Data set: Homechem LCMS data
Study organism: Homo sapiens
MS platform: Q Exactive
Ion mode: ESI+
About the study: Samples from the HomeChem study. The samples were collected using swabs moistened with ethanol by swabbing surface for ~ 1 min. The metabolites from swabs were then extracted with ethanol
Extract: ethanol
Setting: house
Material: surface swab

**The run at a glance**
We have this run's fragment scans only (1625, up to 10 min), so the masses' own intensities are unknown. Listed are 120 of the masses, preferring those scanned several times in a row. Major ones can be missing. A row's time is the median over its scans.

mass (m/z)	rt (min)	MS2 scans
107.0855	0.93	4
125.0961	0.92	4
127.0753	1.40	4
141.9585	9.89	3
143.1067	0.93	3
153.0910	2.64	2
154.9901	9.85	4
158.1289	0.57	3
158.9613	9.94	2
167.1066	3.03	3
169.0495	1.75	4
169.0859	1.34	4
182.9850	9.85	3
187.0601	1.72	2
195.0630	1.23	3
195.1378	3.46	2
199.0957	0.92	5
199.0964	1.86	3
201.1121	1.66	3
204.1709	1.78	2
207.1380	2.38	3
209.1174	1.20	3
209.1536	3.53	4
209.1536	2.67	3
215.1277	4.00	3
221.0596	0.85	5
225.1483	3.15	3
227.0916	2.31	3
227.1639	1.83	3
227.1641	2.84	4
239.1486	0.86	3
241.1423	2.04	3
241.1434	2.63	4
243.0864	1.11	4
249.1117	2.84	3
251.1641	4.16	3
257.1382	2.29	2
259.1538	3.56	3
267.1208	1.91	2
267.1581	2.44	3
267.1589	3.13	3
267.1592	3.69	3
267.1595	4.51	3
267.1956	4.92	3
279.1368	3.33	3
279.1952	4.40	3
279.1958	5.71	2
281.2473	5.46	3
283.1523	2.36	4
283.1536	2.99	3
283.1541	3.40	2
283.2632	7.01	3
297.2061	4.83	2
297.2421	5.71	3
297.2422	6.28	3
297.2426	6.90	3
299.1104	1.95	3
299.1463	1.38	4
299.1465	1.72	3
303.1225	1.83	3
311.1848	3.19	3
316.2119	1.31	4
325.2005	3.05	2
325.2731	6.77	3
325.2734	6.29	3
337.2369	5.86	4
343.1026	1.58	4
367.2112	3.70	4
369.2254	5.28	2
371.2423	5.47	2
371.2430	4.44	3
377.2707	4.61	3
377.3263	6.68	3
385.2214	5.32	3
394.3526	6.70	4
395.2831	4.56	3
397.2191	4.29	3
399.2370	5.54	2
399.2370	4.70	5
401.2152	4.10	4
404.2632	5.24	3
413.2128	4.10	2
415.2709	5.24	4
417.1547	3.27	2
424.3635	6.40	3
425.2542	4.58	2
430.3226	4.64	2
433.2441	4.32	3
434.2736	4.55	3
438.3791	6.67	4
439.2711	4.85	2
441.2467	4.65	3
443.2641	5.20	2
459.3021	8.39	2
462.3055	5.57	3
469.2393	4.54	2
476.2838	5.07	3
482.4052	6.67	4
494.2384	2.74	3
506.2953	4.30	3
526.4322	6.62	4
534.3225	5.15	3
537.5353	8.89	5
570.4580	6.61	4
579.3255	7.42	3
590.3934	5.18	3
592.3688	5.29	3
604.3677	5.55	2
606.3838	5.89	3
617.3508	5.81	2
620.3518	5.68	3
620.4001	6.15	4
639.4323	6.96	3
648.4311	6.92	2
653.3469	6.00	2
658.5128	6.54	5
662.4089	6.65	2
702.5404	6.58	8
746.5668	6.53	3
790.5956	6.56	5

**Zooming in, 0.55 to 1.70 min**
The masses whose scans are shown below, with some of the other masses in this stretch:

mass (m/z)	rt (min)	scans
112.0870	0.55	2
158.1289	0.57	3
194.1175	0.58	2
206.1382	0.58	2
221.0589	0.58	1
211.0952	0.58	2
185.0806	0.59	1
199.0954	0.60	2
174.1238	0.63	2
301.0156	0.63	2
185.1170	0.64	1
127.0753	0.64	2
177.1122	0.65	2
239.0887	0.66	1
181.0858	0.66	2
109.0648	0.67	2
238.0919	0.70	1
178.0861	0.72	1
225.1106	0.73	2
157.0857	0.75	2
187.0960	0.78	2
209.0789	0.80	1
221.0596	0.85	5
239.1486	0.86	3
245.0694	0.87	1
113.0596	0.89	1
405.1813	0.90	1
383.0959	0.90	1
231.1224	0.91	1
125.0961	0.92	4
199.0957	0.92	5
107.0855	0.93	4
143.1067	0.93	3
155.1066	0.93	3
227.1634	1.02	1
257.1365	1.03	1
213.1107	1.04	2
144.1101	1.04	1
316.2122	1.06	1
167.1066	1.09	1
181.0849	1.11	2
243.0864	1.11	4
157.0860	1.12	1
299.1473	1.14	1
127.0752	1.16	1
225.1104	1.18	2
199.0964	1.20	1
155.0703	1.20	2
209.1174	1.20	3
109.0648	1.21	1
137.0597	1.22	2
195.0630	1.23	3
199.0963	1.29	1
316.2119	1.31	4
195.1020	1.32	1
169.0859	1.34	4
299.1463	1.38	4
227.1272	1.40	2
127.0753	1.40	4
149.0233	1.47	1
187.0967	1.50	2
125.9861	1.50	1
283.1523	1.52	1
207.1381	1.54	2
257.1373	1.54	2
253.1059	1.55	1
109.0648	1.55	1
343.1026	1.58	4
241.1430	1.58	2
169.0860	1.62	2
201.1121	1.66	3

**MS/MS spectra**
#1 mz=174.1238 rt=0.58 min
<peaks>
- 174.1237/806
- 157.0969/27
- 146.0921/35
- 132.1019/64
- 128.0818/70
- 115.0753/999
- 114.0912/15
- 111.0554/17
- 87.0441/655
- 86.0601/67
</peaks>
C7H16N3O2+; most likely C7H15N3O2 as [M+H]+. No structure assigned. (p = 0.99). Class: Carboxylic acids and derivatives.
Possible structures for C7H15N3O2 [M+H]+ (probability): ethyl 4-(diaminomethylideneamino)butanoate, CCOC(=O)CCCNC(=N)N (in silico), p=0.17; not listed, p=0.83
Fragment ions: 174.1237 = C7H16N3O2+ (precursor); 132.1019 = C6H14NO2+ (CH2N2 lost); 128.0818 = C5H10N3O+ (C2H6O lost); 115.0753 = C6H11O2+ (CH5N3 lost); 87.0441 = C4H7O2+ (C3H9N3 lost); 86.0601 = C4H8NO+ (C3H8N2O lost)

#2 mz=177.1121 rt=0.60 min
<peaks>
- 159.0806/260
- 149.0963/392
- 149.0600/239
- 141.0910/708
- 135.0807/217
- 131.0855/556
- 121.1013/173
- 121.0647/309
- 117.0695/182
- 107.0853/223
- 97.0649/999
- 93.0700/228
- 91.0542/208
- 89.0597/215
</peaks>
C8H17O4+; most likely C8H16O4 as [M+H]+. No structure assigned. (p = 0.82).
Fragment ions: 141.0910 = C8H13O2+ (2 H2O lost); 97.0649 = C6H9O+; 93.0700 = C7H9+; 91.0542 = C7H7+; 89.0597 = C4H9O2+ (C4H8O2 lost)

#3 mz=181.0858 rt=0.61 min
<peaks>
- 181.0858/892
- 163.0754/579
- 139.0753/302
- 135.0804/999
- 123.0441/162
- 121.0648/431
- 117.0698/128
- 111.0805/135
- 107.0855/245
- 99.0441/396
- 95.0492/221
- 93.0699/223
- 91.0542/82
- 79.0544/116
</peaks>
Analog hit: 3,4-dihydroxyphenylglycol | OCC(O)c1ccc(O)c(O)c1 | [M+H-H2O]+ | delta +28.0313 | +C2H4. Ion formula C10H13O3+. Treat the relationship as a lead only.
Fragment ions: 181.0858 = C10H13O3+ (precursor); 163.0754 = C10H11O2+ (H2O lost); 139.0753 = C8H11O2+ (C2H2O lost); 123.0441 = C7H7O2+ (C3H6O lost); 121.0648 = C8H9O+ (C2H4O2 lost); 111.0805 = C7H11O+ (C3H2O2 lost); 107.0855 = C8H11+ (C2H2O3 lost); 95.0492 = C6H7O+ (C4H6O2 lost); 93.0699 = C7H9+ (C3H4O3 lost); 79.0544 = C6H7+

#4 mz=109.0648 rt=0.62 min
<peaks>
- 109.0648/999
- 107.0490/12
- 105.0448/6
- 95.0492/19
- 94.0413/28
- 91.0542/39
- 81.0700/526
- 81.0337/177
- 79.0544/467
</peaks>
Composition C7H9O+; not identified further. (p = 1.00).
Fragment ions: 109.0648 = C7H9O+ (precursor); 91.0542 = C7H7+ (H2O lost); 81.0700 = C6H9+ (CO lost); 81.0337 = C5H5O+ (C2H4 lost); 79.0544 = C6H7+ (CH2O lost)

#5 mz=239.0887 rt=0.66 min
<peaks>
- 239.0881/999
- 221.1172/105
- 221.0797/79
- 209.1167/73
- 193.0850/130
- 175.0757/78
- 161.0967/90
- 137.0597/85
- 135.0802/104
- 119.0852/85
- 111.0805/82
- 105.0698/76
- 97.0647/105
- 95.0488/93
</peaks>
C10H16NaO5+; most likely C10H16O5 as [M+Na]+. No structure assigned. This scan alone may not settle the call. (p = 0.87).
Fragment ions: 239.0881 = C10H16NaO5+ (precursor); 137.0597 = C8H9O2+; 119.0852 = C9H11+; 111.0805 = C7H11O+; 105.0698 = C8H9+; 97.0647 = C6H9O+; 95.0488 = C6H7O+

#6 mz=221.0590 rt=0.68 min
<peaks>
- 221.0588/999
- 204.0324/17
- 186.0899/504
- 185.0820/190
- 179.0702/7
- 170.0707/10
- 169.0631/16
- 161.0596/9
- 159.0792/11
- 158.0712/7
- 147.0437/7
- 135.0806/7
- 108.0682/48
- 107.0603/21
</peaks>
C10H10ClN4+; most likely C10H9ClN4 as [M+H]+. No structure assigned. (p = 0.98).
Possible structures for C10H9ClN4 [M+H]+ (probability): 4-N-(6-chloropyridazin-3-yl)benzene-1,4-diamine, Nc1ccc(Nc2ccc(Cl)nn2)cc1, p=0.29; 4-N-(5-chloropyrimidin-2-yl)benzene-1,4-diamine, Nc1ccc(Nc2ncc(Cl)cn2)cc1, p=0.04; Nc1ccc(Nc2nccc(Cl)n2)cc1 (in silico), p=0.03; not listed, p=0.64
Fragment ions: 221.0588 = C10H10ClN4+ (precursor); 186.0899 = C10H10N4+•; 185.0820 = C10H9N4+ (HCl lost); 107.0603 = C6H7N2+

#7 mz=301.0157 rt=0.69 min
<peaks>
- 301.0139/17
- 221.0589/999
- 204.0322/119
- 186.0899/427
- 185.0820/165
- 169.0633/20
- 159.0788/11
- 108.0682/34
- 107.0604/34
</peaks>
Precursor loses SO3 to 221.0589. Candidate ion formulas, none certain: C10H10ClN4O3S+ 0.39. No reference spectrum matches.

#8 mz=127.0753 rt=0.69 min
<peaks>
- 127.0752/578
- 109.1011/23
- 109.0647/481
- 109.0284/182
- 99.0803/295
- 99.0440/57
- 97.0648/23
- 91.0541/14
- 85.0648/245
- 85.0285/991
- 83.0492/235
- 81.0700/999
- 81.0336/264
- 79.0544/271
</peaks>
Composition C7H11O2+; not identified further. (p = 1.00).
Fragment ions: 127.0752 = C7H11O2+ (precursor); 109.0647 = C7H9O+ (H2O lost); 99.0803 = C6H11O+ (CO lost); 99.0440 = C5H7O2+ (C2H4 lost); 85.0648 = C5H9O+ (C2H2O lost); 85.0285 = C4H5O2+ (C3H6 lost); 83.0492 = C5H7O+ (C2H4O lost); 81.0700 = C6H9+ (CH2O2 lost); 81.0336 = C5H5O+ (C2H6O lost); 79.0544 = C6H7+ (CH4O2 lost)

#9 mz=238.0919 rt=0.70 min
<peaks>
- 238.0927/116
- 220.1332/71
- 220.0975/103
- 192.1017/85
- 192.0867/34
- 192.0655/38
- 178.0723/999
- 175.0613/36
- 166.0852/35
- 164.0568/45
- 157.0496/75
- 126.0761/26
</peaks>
Ion formula probably C9H12N5O3+. (p = 0.67).
Possible structures for C9H11N5O3 [M+H]+ (probability): COC(=O)C(C)Nc1nc2nc[nH]c2c(=O)[nH]1 (in silico), p=0.14; not listed, p=0.86
Fragment ions: 238.0927 = C9H12N5O3+ (precursor); 178.0723 = C7H8N5O+ (C2H4O2 lost); 164.0568 = C6H6N5O+ (C3H6O2 lost)

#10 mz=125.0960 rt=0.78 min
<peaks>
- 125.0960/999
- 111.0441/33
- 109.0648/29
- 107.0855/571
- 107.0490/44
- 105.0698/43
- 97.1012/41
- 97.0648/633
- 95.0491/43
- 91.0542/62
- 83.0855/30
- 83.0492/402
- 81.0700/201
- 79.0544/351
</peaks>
Composition C8H13O+; not identified further. (p = 1.00). Class: Organooxygen compounds.
Fragment ions: 109.0648 = C7H9O+ (CH4 lost); 107.0855 = C8H11+ (H2O lost); 97.1012 = C7H13+ (CO lost); 97.0648 = C6H9O+ (C2H4 lost); 95.0491 = C6H7O+ (C2H6 lost); 91.0542 = C7H7+; 83.0855 = C6H11+ (C2H2O lost); 83.0492 = C5H7O+ (C3H6 lost); 81.0700 = C6H9+ (C2H4O lost); 79.0544 = C6H7+ (C2H6O lost)

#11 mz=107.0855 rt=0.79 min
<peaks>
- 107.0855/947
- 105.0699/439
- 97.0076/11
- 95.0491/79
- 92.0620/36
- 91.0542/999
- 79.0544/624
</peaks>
Composition C8H11+; not identified further. (p = 1.00).
Fragment ions: 107.0855 = C8H11+ (precursor); 91.0542 = C7H7+ (CH4 lost); 79.0544 = C6H7+ (C2H4 lost)

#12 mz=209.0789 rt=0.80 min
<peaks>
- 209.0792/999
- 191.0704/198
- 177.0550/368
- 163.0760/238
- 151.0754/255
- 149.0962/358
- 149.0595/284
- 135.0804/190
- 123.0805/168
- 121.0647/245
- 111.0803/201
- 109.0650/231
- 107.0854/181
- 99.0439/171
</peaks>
C9H14NaO4+; most likely C9H14O4 as [M+Na]+. No structure assigned. Another ion of the same compound would help confirm this. (p = 0.84).
Fragment ions: 209.0792 = C9H14NaO4+ (precursor); 151.0754 = C9H11O2+; 149.0595 = C9H9O2+; 121.0647 = C8H9O+; 111.0803 = C7H11O+ (C2H3NaO3 lost); 109.0650 = C7H9O+; 107.0854 = C8H11+; 99.0439 = C5H7O2+

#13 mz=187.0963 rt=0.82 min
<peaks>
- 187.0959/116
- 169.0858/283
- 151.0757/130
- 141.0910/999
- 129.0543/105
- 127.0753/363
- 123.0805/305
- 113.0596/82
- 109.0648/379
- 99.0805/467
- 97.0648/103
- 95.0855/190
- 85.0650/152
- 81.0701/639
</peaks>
C9H15O4+; most likely C9H14O4 as [M+H]+. No structure assigned. (p = 0.96).
Fragment ions: 187.0959 = C9H15O4+ (precursor); 169.0858 = C9H13O3+ (H2O lost); 151.0757 = C9H11O2+ (2 H2O lost); 141.0910 = C8H13O2+ (CH2O2 lost); 129.0543 = C6H9O3+ (C3H6O lost); 127.0753 = C7H11O2+ (C2H4O2 lost); 113.0596 = C6H9O2+ (C3H6O2 lost); 109.0648 = C7H9O+ (C2H6O3 lost); 99.0805 = C6H11O+ (C3H4O3 lost); 97.0648 = C6H9O+ (C3H6O3 lost); 95.0855 = C7H11+ (C2H4O4 lost); 85.0650 = C5H9O+; 81.0701 = C6H9+

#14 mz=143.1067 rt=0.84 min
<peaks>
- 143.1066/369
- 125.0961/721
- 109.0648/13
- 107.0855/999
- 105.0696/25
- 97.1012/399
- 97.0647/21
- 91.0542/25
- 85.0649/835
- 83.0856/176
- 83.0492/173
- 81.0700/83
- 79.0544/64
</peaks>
C8H15O2+; most likely C8H14O2 as [M+H]+. No structure assigned. (p = 0.80).
Fragment ions: 143.1066 = C8H15O2+ (precursor); 107.0855 = C8H11+ (2 H2O lost); 97.1012 = C7H13+ (CH2O2 lost); 85.0649 = C5H9O+ (C3H6O lost); 83.0856 = C6H11+ (C2H4O2 lost); 83.0492 = C5H7O+ (C3H8O lost); 81.0700 = C6H9+ (C2H6O2 lost); 79.0544 = C6H7+

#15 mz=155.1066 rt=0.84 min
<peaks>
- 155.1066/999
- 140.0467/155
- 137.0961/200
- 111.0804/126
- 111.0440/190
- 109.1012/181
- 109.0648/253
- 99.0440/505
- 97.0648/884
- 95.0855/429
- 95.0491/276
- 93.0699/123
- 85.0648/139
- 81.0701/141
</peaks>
Composition C9H15O2+; not identified further. (p = 1.00).
Fragment ions: 155.1066 = C9H15O2+ (precursor); 137.0961 = C9H13O+ (H2O lost); 111.0804 = C7H11O+ (C2H4O lost); 111.0440 = C6H7O2+ (C3H8 lost); 109.1012 = C8H13+ (CH2O2 lost); 109.0648 = C7H9O+ (C2H6O lost); 99.0440 = C5H7O2+ (C4H8 lost); 97.0648 = C6H9O+ (C3H6O lost); 95.0855 = C7H11+ (C2H4O2 lost); 95.0491 = C6H7O+ (C3H8O lost); 93.0699 = C7H9+ (C2H6O2 lost); 85.0648 = C5H9O+ (C4H6O lost); 81.0701 = C6H9+ (C3H6O2 lost)

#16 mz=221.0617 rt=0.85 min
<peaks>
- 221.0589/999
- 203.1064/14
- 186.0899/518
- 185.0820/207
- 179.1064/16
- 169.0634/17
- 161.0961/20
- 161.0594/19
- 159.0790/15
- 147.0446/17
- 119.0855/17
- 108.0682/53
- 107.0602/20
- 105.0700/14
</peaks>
C10H10ClN4+; most likely C10H9ClN4 as [M+H]+. No structure assigned. (p = 0.90).
Fragment ions: 221.0589 = C10H10ClN4+ (precursor); 186.0899 = C10H10N4+•; 185.0820 = C10H9N4+ (HCl lost); 108.0682 = C6H8N2+•

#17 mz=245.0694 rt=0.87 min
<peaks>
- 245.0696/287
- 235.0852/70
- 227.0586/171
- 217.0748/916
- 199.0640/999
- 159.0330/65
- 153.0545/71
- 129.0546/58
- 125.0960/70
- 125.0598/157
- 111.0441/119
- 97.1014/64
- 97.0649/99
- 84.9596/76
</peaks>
Reads as metal adduct ion. (p = 0.85)

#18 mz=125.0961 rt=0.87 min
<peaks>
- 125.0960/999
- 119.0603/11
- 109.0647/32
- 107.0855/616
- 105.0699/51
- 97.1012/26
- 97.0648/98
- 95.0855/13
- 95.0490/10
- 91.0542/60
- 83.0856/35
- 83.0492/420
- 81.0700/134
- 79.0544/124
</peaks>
Comes out with scan 14, and the two masses fit one molecule, C8H14O2, as [M+H]+ there and [M+H-H2O]+ here. The ion is then C8H13O+.
Fragment ions: 109.0647 = C7H9O+ (CH4 lost); 107.0855 = C8H11+ (H2O lost); 97.1012 = C7H13+ (CO lost); 97.0648 = C6H9O+ (C2H4 lost); 91.0542 = C7H7+; 83.0856 = C6H11+ (C2H2O lost); 83.0492 = C5H7O+ (C3H6 lost); 81.0700 = C6H9+ (C2H4O lost); 79.0544 = C6H7+ (C2H6O lost)

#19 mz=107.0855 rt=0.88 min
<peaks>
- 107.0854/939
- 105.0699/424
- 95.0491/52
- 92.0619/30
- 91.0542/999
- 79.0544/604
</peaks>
Comes out with scan 14, and the two masses fit one molecule, C8H14O2, as [M+H]+ there and [M+H-2H2O]+ here. So this ion is probably C8H11+.
Possible structures for C8H12O [M+H-H2O]+ (probability): 2,5-dimethylcyclohexa-2,4-dien-1-ol, CC1=CC=C(C)C(O)C1, p=0.07; 1,5-dimethylcyclohexa-2,4-dien-1-ol, CC1=CC=CC(C)(O)C1, p=0.06; 1,4-dimethylcyclohexa-2,4-dien-1-ol, CC1=CCC(C)(O)C=C1, p=0.05; not listed, p=0.82
Fragment ions: 107.0854 = C8H11+ (precursor); 91.0542 = C7H7+ (CH4 lost); 79.0544 = C6H7+ (C2H4 lost)

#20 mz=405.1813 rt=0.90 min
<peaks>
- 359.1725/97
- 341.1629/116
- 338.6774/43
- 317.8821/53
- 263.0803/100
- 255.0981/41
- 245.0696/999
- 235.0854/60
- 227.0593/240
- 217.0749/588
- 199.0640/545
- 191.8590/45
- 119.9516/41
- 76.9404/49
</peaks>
Candidate ion formulas, none certain: C21H26FN2O5+ 0.10. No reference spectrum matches.

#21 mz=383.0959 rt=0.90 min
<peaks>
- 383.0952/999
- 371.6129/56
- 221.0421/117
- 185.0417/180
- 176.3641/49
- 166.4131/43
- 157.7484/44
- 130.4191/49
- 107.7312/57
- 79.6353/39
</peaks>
C15H20NaO10+; most likely C15H20O10 as [M+Na]+. No structure assigned.

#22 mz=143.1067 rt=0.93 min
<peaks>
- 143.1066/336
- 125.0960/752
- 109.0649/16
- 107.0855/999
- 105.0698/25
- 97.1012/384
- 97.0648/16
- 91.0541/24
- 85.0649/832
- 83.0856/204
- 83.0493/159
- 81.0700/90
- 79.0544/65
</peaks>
C8H15O2+; most likely C8H14O2 as [M+H]+. No structure assigned. (p = 0.80).
Fragment ions: 143.1066 = C8H15O2+ (precursor); 107.0855 = C8H11+ (2 H2O lost); 97.1012 = C7H13+ (CH2O2 lost); 85.0649 = C5H9O+ (C3H6O lost); 83.0856 = C6H11+ (C2H4O2 lost); 83.0493 = C5H7O+ (C3H8O lost); 81.0700 = C6H9+ (C2H6O2 lost); 79.0544 = C6H7+

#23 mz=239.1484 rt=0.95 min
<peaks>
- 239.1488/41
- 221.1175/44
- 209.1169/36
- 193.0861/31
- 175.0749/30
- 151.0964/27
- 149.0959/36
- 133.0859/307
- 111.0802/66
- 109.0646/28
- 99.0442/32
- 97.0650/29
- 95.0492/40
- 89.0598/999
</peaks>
Likely pentaethylene glycol, OCCOCCOCCOCCOCCO (C10H22O6, [M+H]+). (p = 0.86).
Possible structures for C10H22O6 [M+H]+ (probability): pentaethylene glycol, OCCOCCOCCOCCOCCO, p=0.86; not listed, p=0.14
Fragment ions: 239.1488 = C10H23O6+ (precursor); 133.0859 = C6H13O3+; 111.0802 = C7H11O+; 89.0598 = C4H9O2+

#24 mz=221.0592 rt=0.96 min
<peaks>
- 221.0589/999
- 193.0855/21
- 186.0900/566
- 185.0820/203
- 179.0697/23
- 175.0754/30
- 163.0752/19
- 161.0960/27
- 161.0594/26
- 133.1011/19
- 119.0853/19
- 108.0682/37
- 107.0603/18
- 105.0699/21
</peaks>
C10H10ClN4+; most likely C10H9ClN4 as [M+H]+. No structure assigned. This scan alone may not settle the call. (p = 0.82).
Fragment ions: 221.0589 = C10H10ClN4+ (precursor); 186.0900 = C10H10N4+•; 185.0820 = C10H9N4+ (HCl lost)

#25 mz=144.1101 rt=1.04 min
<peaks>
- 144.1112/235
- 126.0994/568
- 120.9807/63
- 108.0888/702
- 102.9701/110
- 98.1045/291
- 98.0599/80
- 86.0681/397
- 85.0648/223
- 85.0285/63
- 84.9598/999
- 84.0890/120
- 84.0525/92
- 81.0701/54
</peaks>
Composition C8H15O2+; not identified further. The selected precursor is its M+1 isotope peak.

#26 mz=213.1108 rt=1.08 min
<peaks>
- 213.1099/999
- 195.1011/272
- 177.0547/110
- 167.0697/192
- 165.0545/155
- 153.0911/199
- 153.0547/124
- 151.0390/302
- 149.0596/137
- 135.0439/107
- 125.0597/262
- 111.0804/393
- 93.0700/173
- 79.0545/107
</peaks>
Ion formula probably C9H18NaO4+. This scan alone may not settle the call. (p = 0.70).
Fragment ions: 213.1099 = C9H18NaO4+ (precursor); 153.0911 = C9H13O2+; 125.0597 = C7H9O2+; 111.0804 = C7H11O+; 93.0700 = C7H9+; 79.0545 = C6H7+

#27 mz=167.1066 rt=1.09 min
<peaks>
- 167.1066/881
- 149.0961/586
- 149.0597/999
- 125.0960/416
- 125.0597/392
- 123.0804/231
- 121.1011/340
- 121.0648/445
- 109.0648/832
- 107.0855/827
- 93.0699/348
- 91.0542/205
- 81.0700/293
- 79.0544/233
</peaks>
Composition C10H15O2+; not identified further. (p = 1.00).
Fragment ions: 167.1066 = C10H15O2+ (precursor); 149.0961 = C10H13O+ (H2O lost); 125.0597 = C7H9O2+ (C3H6 lost); 121.0648 = C8H9O+ (C2H6O lost); 109.0648 = C7H9O+ (C3H6O lost); 107.0855 = C8H11+ (C2H4O2 lost); 93.0699 = C7H9+ (C3H6O2 lost); 91.0542 = C7H7+ (C3H8O2 lost); 81.0700 = C6H9+ (C4H6O2 lost); 79.0544 = C6H7+ (C4H8O2 lost)

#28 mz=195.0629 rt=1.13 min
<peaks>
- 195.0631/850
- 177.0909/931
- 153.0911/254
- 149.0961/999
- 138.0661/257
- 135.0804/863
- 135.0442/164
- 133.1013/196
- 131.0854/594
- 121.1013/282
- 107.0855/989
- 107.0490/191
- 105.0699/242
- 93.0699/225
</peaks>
Ion formula probably C8H12NaO4+.

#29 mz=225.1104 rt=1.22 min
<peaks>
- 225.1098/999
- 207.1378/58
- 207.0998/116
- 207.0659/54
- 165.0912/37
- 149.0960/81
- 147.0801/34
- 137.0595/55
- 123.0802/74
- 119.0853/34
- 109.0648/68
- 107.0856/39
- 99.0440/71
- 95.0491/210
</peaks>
Ion formula probably C10H18NaO4+. May be an in-source fragment. (p = 0.54).
Fragment ions: 225.1098 = C10H18NaO4+ (precursor); 207.0998 = C10H16NaO3+ (H2O lost); 165.0912 = C10H13O2+; 149.0960 = C10H13O+; 147.0801 = C10H11O+; 137.0595 = C8H9O2+; 119.0853 = C9H11+; 109.0648 = C7H9O+; 107.0856 = C8H11+; 99.0440 = C5H7O2+; 95.0491 = C6H7O+

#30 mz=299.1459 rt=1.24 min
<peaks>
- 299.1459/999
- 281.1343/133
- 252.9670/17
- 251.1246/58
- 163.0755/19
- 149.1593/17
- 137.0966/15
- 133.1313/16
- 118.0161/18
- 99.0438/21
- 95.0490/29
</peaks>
Composition C13H24NaO6+; not identified further. This scan alone may not settle the call.

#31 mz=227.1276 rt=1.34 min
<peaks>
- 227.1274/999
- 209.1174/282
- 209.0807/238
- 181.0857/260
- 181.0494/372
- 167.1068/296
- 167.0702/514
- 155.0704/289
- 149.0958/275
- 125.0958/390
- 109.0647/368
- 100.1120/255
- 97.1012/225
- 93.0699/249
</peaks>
C12H19O4+; most likely C12H18O4 as [M+H]+. No structure assigned. (p = 0.84).
Fragment ions: 227.1274 = C12H19O4+ (precursor); 209.1174 = C12H17O3+ (H2O lost); 181.0857 = C10H13O3+ (C2H6O lost); 167.1068 = C10H15O2+ (C2H4O2 lost); 167.0702 = C9H11O3+ (C3H8O lost); 155.0704 = C8H11O3+ (C4H8O lost); 149.0958 = C10H13O+ (C2H6O3 lost); 109.0647 = C7H9O+; 97.1012 = C7H13+; 93.0699 = C7H9+

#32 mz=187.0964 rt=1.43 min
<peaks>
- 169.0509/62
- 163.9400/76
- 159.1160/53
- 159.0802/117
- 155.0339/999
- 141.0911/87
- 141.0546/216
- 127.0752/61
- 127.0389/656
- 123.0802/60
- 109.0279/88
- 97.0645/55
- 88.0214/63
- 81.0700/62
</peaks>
C9H15O4+; most likely C9H14O4 as [M+H]+. No structure assigned.

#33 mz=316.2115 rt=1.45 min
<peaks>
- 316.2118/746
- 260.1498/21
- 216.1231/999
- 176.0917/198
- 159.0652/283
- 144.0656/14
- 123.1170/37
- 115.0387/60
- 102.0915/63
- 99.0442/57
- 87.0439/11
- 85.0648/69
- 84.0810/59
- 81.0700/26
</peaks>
Tentatively COC(=O)CCC(=O)OCCN1C(C)(C)CC(O)CC1(C)C (C16H29NO5, [M+H]+). (p = 0.66).
Possible structures for C16H29NO5 [M+H]+ (probability): COC(=O)CCC(=O)OCCN1C(C)(C)CC(O)CC1(C)C, p=0.66; C=C(CC(=O)OC)OOCCN1C(C)(C)CC(O)CC1(C)C, p=0.06; COC(=O)CCC(=O)OCCN1C(C)(C)CCC(O)C1(C)C, p=0.03; not listed, p=0.25
Fragment ions: 316.2118 = C16H30NO5+ (precursor); 216.1231 = C10H18NO4+; 176.0917 = C7H14NO4+; 159.0652 = C7H11O4+; 115.0387 = C5H7O3+; 102.0915 = C5H12NO+; 99.0442 = C5H7O2+; 85.0648 = C5H9O+; 84.0810 = C5H10N+

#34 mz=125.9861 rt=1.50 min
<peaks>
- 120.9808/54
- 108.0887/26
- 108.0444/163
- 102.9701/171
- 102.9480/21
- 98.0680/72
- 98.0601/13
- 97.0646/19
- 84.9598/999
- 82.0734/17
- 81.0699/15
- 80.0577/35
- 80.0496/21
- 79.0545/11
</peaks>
Likely calcium adduct ion: CaC3H4NO2+. (p = 0.65)

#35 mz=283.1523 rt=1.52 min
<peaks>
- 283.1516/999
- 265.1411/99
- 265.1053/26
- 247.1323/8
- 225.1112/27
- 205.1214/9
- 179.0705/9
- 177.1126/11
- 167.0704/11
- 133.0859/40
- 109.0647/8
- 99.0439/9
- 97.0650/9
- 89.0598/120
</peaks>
C13H24NaO5+; most likely C13H24O5 as [M+Na]+. No structure assigned. (p = 0.73).
Fragment ions: 283.1516 = C13H24NaO5+ (precursor); 265.1411 = C13H22NaO4+ (H2O lost); 205.1214 = C13H17O2+; 177.1126 = C8H17O4+; 133.0859 = C6H13O3+; 109.0647 = C7H9O+; 99.0439 = C5H7O2+; 97.0650 = C6H9O+; 89.0598 = C4H9O2+

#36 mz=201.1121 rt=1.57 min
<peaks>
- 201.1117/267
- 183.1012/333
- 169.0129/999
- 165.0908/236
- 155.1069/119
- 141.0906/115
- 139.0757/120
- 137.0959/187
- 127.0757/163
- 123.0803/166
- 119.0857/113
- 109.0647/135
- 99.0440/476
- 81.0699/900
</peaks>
Composition C10H17O4+; not identified further. (p = 0.99).
Fragment ions: 201.1117 = C10H17O4+ (precursor); 183.1012 = C10H15O3+ (H2O lost); 165.0908 = C10H13O2+ (2 H2O lost); 155.1069 = C9H15O2+ (CH2O2 lost); 141.0906 = C8H13O2+ (C2H4O2 lost); 139.0757 = C8H11O2+ (C2H6O2 lost); 137.0959 = C9H13O+ (CH2O2 + H2O lost); 127.0757 = C7H11O2+ (C3H6O2 lost); 119.0857 = C9H11+; 109.0647 = C7H9O+ (C3H8O3 lost); 99.0440 = C5H7O2+; 81.0699 = C6H9+

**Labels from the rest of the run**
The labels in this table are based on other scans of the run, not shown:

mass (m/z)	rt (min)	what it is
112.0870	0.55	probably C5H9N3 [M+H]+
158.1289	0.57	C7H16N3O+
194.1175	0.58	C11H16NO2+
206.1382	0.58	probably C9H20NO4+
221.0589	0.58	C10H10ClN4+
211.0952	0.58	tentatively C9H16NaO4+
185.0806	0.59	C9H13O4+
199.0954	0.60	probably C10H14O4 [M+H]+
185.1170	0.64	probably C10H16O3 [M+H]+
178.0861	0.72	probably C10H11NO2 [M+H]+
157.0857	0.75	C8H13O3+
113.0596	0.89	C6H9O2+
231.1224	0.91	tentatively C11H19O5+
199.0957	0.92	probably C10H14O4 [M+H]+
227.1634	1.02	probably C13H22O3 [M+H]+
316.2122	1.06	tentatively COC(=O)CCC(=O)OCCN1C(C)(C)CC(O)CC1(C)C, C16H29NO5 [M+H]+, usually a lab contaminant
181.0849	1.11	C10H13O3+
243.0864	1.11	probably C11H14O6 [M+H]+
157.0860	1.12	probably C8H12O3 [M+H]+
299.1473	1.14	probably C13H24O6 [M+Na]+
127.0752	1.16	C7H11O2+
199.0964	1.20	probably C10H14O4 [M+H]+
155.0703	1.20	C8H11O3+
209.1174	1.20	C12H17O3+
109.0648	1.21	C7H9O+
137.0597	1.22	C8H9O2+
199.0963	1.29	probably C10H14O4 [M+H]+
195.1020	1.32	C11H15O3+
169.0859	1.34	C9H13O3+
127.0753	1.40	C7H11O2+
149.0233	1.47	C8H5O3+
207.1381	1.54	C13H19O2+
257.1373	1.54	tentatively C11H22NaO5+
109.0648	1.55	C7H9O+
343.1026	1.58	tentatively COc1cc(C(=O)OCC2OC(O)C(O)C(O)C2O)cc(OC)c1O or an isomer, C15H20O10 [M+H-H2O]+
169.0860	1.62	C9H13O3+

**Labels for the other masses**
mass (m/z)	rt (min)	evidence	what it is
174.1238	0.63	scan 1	probably C7H15N3O2 [M+H]+
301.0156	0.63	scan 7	unlabelled
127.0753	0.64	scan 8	C7H11O2+
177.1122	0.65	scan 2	probably C8H16O4 [M+H]+
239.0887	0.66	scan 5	probably C10H16O5 [M+Na]+
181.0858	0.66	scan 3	C10H13O3+
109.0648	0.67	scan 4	C7H9O+
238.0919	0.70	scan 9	tentatively C9H12N5O3+
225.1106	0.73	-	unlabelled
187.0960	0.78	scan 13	probably C9H14O4 [M+H]+
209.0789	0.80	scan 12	probably C9H14O4 [M+Na]+
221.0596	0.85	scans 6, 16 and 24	probably C10H9ClN4 [M+H]+
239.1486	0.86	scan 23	likely pentaethylene glycol, C10H22O6 [M+H]+, usually a lab contaminant
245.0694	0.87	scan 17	probably a metal adduct ion
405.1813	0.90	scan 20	unlabelled
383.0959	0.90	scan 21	probably C15H20O10 [M+Na]+
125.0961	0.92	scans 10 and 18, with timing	probably [M+H-H2O]+ of the molecule that gives 143.1067 (C8H14O2)
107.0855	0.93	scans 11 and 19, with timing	probably [M+H-2H2O]+ of the molecule that gives 143.1067 (C8H14O2)
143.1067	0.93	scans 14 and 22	probably C8H14O2 [M+H]+
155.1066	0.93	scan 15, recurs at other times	C9H15O2+ (perhaps background, or a peak's tail)
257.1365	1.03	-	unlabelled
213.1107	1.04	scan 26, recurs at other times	tentatively C9H18NaO4+ (perhaps background, or a peak's tail)
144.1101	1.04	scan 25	perhaps an isotope peak of C8H15O2+
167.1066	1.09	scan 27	C10H15O2+
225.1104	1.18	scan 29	tentatively C10H18NaO4+
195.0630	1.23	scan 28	tentatively C8H12NaO4+
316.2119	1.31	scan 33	tentatively COC(=O)CCC(=O)OCCN1C(C)(C)CC(O)CC1(C)C, C16H29NO5 [M+H]+, usually a lab contaminant
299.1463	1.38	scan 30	probably C13H24NaO6+
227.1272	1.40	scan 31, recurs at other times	probably C12H18O4 [M+H]+ (perhaps background, or a peak's tail)
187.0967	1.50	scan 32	probably C9H14O4 [M+H]+
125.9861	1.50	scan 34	probably a calcium adduct ion
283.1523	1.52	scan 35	probably C13H24O5 [M+Na]+
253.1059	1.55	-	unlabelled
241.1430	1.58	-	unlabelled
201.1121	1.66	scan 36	C10H17O4+

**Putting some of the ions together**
- At 0.93 min, 3 masses probably come from one molecule, C8H14O2: 143.1067 [M+H]+, 125.0961 [M+H-H2O]+ and 107.0855 [M+H-2H2O]+.